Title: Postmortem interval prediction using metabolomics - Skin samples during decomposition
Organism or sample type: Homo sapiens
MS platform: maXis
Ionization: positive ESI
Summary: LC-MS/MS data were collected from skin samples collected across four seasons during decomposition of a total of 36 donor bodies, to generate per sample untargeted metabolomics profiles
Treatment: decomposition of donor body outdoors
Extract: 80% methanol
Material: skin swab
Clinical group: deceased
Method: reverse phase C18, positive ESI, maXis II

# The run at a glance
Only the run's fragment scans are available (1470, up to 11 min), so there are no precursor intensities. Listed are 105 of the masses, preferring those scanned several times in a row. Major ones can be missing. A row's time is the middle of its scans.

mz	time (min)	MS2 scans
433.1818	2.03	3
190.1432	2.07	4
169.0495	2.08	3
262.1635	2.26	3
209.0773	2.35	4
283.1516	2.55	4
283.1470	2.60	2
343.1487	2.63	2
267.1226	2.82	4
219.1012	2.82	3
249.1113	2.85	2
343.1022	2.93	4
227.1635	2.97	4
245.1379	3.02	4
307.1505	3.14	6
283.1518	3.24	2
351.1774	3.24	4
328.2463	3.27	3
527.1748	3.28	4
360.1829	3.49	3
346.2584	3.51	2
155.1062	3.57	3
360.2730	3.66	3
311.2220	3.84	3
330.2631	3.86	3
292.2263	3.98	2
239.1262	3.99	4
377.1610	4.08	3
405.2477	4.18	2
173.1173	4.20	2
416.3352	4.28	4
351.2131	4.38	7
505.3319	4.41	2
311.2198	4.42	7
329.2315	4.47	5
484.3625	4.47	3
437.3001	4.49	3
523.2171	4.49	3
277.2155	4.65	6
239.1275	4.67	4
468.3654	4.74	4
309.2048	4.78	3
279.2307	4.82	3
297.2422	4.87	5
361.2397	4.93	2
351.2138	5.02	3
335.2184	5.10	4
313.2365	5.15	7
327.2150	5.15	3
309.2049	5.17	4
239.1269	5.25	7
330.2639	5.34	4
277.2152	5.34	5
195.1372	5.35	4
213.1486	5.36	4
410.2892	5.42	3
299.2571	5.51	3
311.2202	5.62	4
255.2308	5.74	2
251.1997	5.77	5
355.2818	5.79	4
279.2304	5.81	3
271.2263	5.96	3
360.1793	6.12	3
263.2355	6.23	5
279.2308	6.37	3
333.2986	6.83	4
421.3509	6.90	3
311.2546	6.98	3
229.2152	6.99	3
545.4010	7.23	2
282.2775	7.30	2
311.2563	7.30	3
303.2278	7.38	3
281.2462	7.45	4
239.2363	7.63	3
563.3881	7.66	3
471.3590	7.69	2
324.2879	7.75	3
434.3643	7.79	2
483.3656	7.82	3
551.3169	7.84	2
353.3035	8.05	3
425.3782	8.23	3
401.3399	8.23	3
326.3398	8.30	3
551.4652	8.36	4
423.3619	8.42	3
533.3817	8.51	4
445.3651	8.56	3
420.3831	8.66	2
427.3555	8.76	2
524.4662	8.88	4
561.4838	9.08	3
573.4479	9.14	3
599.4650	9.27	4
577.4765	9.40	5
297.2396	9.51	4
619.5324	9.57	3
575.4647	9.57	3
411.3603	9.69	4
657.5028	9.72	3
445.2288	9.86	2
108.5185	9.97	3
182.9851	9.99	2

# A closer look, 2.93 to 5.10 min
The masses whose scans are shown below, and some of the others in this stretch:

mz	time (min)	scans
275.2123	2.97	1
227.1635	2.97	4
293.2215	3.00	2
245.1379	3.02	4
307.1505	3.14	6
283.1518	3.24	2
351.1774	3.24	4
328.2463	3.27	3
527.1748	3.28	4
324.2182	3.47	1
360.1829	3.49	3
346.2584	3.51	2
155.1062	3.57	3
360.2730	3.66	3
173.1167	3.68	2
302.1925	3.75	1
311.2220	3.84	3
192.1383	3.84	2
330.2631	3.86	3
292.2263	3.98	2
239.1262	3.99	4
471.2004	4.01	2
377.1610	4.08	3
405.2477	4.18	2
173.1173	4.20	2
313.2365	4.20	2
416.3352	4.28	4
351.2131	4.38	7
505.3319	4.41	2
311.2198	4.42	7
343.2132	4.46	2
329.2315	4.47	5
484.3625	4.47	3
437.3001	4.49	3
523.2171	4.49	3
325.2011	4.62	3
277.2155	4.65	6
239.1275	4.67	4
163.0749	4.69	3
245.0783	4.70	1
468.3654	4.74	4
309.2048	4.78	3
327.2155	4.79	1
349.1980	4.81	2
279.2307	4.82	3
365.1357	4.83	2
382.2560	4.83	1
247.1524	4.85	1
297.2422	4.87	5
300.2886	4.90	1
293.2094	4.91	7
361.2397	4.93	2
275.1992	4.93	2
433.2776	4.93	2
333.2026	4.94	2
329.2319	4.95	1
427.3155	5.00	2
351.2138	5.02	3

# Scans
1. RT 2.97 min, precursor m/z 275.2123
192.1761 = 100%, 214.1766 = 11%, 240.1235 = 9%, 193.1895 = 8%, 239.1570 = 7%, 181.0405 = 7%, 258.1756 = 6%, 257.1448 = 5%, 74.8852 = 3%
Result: Ranked ion formulas (unconfirmed): C17H27N2O+, score 0.16.

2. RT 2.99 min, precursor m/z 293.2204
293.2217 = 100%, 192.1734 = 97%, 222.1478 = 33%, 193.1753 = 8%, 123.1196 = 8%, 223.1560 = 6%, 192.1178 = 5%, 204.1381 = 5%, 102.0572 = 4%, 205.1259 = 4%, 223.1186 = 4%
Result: Ranked ion formulas (unconfirmed): C17H29N2O2+, score 0.30.

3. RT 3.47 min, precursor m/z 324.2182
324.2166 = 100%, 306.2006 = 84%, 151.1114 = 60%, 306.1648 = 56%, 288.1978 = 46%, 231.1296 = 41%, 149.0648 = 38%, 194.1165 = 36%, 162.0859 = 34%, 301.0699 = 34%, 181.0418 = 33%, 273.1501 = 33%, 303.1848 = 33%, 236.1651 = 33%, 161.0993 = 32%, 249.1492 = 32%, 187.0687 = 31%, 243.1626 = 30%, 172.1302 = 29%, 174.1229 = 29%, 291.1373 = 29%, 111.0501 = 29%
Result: Best ion formula, uncertain: C18H30NO4+. This scan alone may not settle the call. Some main peaks are unassigned, so the spectrum may be mixed.

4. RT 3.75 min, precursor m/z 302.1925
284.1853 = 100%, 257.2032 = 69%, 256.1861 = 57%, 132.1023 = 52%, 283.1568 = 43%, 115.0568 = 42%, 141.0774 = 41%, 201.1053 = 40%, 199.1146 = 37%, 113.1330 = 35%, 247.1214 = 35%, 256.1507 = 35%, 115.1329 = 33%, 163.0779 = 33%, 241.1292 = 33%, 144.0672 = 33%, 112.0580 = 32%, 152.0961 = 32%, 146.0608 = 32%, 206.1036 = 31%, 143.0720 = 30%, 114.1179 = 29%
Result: Neutral losses: H2O to 284.1853, CH2O2 to 256.1861, C2H6O to 256.1507. Small ions: 113.1330 C8H17+.

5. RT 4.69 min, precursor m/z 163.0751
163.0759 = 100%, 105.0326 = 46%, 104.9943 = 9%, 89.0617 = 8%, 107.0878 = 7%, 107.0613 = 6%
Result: Ion C10H11O2+, likely [M+H]+ of C10H10O2; structure open.
Fragment ions:
- 105.0326 C7H5O+ (loss of C3H6O)
- 163.0759 C10H11O2+ (precursor)
Structure candidates for C10H10O2 [M+H]+, most likely first:
- 0.19 1-(7-methoxycyclohepta-1,3,4,6-tetraen-1-yl)ethanone, COC1=CC=C=CC=C1C(C)=O
- 0.13 Benzoylacetone, CC(=O)CC(=O)c1ccccc1
- 0.10 Allyl benzoate, C=CCOC(=O)c1ccccc1
- 0.08 5-methylidene-4-oxatricyclo[5.2.1.02,6]dec-8-en-3-one, C=C1OC(=O)C2C3C=CC(C3)C12
- 0.50 none of these

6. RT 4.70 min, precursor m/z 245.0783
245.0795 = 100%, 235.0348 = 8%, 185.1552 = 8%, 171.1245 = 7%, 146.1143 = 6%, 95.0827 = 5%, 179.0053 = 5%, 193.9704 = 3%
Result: Best ion formula, uncertain: C12H14NaO4+. Another ion of the same compound would help confirm this.

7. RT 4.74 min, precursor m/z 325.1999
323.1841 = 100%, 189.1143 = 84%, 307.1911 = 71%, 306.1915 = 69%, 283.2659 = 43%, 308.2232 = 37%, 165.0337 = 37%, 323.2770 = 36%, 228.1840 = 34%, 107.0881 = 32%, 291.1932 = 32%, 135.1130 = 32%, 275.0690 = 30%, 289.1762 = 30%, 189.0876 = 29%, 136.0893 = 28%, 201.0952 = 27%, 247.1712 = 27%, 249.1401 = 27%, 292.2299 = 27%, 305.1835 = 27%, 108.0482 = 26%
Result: Neutral losses: H2O to 307.1911.

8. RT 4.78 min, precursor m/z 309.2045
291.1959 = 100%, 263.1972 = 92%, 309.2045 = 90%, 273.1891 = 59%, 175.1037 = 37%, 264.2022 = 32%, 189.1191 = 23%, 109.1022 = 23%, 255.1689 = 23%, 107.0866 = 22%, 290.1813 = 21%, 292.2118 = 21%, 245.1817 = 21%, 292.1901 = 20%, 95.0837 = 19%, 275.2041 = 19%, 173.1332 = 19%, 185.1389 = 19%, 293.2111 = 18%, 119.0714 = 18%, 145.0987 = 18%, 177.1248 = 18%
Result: Best ion formula, uncertain: C18H29O4+.

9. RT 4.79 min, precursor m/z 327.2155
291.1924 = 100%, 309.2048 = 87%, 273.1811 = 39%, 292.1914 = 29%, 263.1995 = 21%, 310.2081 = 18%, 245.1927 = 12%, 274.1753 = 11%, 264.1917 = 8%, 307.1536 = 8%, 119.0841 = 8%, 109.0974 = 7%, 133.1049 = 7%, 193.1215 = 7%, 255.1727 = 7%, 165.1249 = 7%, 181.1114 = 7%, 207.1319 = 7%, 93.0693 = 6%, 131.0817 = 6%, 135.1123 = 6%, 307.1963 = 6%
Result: Best ion formula, uncertain: C18H31O5+.
Fragment ions:
- 93.0693 C7H9+
- 119.0841 C9H11+
- 193.1215 C12H17O2+
- 245.1927 C17H25O+
- 255.1727 C18H23O+
- 263.1995 C17H27O2+ (loss of CH2O2 + H2O)
- 291.1924 C18H27O3+ (loss of 2 H2O)
- 309.2048 C18H29O4+ (loss of H2O)

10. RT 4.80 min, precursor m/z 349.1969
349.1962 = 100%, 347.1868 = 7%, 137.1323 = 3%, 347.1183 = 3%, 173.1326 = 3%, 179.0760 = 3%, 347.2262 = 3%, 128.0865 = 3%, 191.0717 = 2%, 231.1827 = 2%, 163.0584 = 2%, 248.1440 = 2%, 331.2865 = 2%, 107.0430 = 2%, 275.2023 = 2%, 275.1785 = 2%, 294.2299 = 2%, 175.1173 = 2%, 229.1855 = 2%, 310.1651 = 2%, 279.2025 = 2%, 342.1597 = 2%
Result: Best ion formula, uncertain: C18H30NaO5+. Another ion of the same compound would help confirm this.

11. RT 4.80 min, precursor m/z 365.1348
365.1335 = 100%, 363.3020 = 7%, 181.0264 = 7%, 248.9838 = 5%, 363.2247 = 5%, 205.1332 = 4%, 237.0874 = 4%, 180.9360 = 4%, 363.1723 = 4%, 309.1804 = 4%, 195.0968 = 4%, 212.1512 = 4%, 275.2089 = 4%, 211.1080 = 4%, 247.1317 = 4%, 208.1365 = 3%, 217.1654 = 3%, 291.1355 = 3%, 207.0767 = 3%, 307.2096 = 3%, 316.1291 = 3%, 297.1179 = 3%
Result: Composition C20H22NaO5+; not identified further. Another ion of the same compound would help confirm this.

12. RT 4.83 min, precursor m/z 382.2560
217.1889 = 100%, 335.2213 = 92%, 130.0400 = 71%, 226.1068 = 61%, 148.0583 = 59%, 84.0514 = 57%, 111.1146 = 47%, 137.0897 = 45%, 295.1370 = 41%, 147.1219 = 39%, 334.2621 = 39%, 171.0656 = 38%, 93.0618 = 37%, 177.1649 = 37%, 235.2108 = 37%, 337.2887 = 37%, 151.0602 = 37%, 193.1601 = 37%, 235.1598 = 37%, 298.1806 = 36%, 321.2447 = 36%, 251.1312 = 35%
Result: Best ion formula, uncertain: C21H36NO5+. This scan alone may not settle the call.

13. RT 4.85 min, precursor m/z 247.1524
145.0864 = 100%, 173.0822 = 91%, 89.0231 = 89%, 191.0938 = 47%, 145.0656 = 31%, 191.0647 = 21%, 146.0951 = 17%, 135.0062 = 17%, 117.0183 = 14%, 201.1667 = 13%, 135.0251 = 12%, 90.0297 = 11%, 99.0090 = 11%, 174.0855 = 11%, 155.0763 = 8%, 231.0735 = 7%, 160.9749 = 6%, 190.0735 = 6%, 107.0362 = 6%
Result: [M+H]+ of C12H22O5, probably dibutyl (s)-malate, CCCCOC(=O)CC(O)C(=O)OCCCC.
Fragment ions:
- 89.0231 C3H5O3+
- 99.0090 C4H3O3+
- 117.0183 C4H5O4+
- 145.0656 C10H9O+
- 145.0864 C7H13O3+
- 173.0822 C8H13O4+ (loss of C4H10O)
Structure candidates for C12H22O5 [M+H]+, most likely first:
- 0.72 dibutyl (s)-malate, CCCCOC(=O)CC(O)C(=O)OCCCC
- 0.28 none of these

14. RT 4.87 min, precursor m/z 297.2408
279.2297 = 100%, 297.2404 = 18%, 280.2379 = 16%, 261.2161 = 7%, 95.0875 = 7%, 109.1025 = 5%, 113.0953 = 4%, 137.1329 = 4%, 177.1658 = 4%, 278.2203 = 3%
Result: Ion C18H33O3+, likely [M+H]+ of C18H32O3; structure open.
Fragment ions:
- 109.1025 C8H13+
- 113.0953 C7H13O+
- 279.2297 C18H31O2+ (loss of H2O)
- 297.2404 C18H33O3+ (precursor)

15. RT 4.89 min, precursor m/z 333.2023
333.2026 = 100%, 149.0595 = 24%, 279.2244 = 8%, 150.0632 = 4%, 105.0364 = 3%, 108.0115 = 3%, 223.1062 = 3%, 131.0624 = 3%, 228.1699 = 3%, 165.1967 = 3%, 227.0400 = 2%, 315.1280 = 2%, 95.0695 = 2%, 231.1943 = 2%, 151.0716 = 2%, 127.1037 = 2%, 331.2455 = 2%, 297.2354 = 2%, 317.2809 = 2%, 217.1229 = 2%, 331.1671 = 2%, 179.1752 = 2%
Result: Best ion formula, uncertain: C20H29O4+. This scan alone may not settle the call.

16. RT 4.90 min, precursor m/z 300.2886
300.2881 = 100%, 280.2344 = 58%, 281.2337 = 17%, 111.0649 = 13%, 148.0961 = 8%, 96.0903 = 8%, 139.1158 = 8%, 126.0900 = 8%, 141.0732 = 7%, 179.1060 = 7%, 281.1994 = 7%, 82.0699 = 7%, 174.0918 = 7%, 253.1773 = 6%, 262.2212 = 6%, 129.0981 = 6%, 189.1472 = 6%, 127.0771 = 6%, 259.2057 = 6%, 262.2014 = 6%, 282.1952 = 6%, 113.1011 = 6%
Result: Best ion formula, uncertain: C18H38NO2+. This scan alone may not settle the call.

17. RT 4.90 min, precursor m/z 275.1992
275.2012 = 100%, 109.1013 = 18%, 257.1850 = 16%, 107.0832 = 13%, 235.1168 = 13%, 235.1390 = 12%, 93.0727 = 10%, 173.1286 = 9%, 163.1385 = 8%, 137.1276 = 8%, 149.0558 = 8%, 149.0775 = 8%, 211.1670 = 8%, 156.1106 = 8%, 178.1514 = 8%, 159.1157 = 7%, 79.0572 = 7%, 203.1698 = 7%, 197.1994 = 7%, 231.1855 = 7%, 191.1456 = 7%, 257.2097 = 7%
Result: Best ion formula, uncertain: C18H27O2+.

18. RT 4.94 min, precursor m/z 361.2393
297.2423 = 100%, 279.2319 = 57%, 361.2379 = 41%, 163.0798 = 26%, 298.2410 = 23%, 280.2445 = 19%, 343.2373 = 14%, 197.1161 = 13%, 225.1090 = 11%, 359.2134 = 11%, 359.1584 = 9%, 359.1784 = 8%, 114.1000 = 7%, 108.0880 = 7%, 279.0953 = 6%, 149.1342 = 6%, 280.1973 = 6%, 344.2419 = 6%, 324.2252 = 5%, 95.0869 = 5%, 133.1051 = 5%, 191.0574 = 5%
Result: Small ions: 149.1342 C11H17+, 95.0869 C7H11+.

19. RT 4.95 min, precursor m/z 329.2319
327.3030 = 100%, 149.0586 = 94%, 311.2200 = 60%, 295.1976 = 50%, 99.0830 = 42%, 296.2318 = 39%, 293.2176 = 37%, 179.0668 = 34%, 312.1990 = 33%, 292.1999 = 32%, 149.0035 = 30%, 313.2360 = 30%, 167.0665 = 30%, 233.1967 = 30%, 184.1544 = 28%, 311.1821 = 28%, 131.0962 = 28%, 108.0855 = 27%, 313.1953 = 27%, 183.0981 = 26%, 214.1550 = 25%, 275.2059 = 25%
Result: Best ion formula, uncertain: C18H33O5+. This scan alone may not settle the call. Some main peaks are unassigned, so the spectrum may be mixed.

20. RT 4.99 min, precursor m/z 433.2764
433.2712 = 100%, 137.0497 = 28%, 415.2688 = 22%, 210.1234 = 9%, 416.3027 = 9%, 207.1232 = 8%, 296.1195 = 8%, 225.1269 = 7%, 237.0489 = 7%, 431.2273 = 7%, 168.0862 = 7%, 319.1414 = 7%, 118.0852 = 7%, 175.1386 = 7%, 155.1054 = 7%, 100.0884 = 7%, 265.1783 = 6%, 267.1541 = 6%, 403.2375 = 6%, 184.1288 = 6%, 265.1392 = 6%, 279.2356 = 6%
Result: Neutral losses: H2O to 415.2688. Small ions: 118.0852 C5H12NO2+.

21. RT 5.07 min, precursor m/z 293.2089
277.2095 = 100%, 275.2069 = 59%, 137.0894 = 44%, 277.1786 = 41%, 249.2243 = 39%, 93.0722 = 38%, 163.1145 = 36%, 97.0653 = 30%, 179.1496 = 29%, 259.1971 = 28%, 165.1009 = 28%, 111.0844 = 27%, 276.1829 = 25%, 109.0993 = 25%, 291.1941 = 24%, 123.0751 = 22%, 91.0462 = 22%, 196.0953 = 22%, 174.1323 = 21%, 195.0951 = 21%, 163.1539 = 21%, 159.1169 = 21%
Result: Best ion formula, uncertain: C18H29O3+. This scan alone may not settle the call. Some main peaks are unassigned, so the spectrum may be mixed.

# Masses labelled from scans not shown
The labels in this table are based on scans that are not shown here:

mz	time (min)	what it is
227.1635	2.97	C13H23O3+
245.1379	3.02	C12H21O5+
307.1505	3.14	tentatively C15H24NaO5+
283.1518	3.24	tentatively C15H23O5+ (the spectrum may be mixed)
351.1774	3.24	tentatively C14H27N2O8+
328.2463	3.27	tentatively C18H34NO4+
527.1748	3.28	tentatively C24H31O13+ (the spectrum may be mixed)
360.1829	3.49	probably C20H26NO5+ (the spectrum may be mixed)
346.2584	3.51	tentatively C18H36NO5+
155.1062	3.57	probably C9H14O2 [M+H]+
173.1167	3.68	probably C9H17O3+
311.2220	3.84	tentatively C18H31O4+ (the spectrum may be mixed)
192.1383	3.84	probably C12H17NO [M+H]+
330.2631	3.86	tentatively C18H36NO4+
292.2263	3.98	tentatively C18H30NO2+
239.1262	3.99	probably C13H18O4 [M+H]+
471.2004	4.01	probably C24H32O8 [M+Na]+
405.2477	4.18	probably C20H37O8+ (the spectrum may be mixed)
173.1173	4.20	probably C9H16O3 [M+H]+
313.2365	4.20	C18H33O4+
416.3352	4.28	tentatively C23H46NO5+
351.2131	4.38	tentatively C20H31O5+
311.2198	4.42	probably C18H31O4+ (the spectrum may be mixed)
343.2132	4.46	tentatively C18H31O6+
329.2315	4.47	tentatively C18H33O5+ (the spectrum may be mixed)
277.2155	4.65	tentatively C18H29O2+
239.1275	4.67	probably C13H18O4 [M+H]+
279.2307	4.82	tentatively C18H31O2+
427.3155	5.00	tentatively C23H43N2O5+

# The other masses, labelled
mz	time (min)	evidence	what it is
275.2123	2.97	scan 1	unknown
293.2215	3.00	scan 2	unknown
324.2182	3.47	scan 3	tentatively C18H30NO4+ (the spectrum may be mixed)
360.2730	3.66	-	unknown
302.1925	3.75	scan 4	unknown
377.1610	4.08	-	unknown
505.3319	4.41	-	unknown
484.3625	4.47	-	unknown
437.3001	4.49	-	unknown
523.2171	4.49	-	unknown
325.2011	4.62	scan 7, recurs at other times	unknown (perhaps background, or a peak's tail)
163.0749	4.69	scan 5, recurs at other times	probably C10H10O2 [M+H]+ (perhaps background, or a peak's tail)
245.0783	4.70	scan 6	tentatively C12H14NaO4+
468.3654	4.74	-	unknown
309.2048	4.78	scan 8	tentatively C18H29O4+
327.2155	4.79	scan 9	tentatively C18H31O5+
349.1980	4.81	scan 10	tentatively C18H30NaO5+
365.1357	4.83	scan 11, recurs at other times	probably C20H22NaO5+ (perhaps background, or a peak's tail)
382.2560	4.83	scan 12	tentatively C21H36NO5+
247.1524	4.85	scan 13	likely dibutyl (s)-malate, C12H22O5 [M+H]+, usually a lab contaminant
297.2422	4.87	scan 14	probably C18H32O3 [M+H]+
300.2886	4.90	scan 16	tentatively C18H38NO2+
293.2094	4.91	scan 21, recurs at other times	tentatively C18H29O3+ (the spectrum may be mixed) (perhaps background, or a peak's tail)
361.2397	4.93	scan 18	unknown
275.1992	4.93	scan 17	tentatively C18H27O2+
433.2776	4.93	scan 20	unknown
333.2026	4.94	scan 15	tentatively C20H29O4+
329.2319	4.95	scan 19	tentatively C18H33O5+ (the spectrum may be mixed)
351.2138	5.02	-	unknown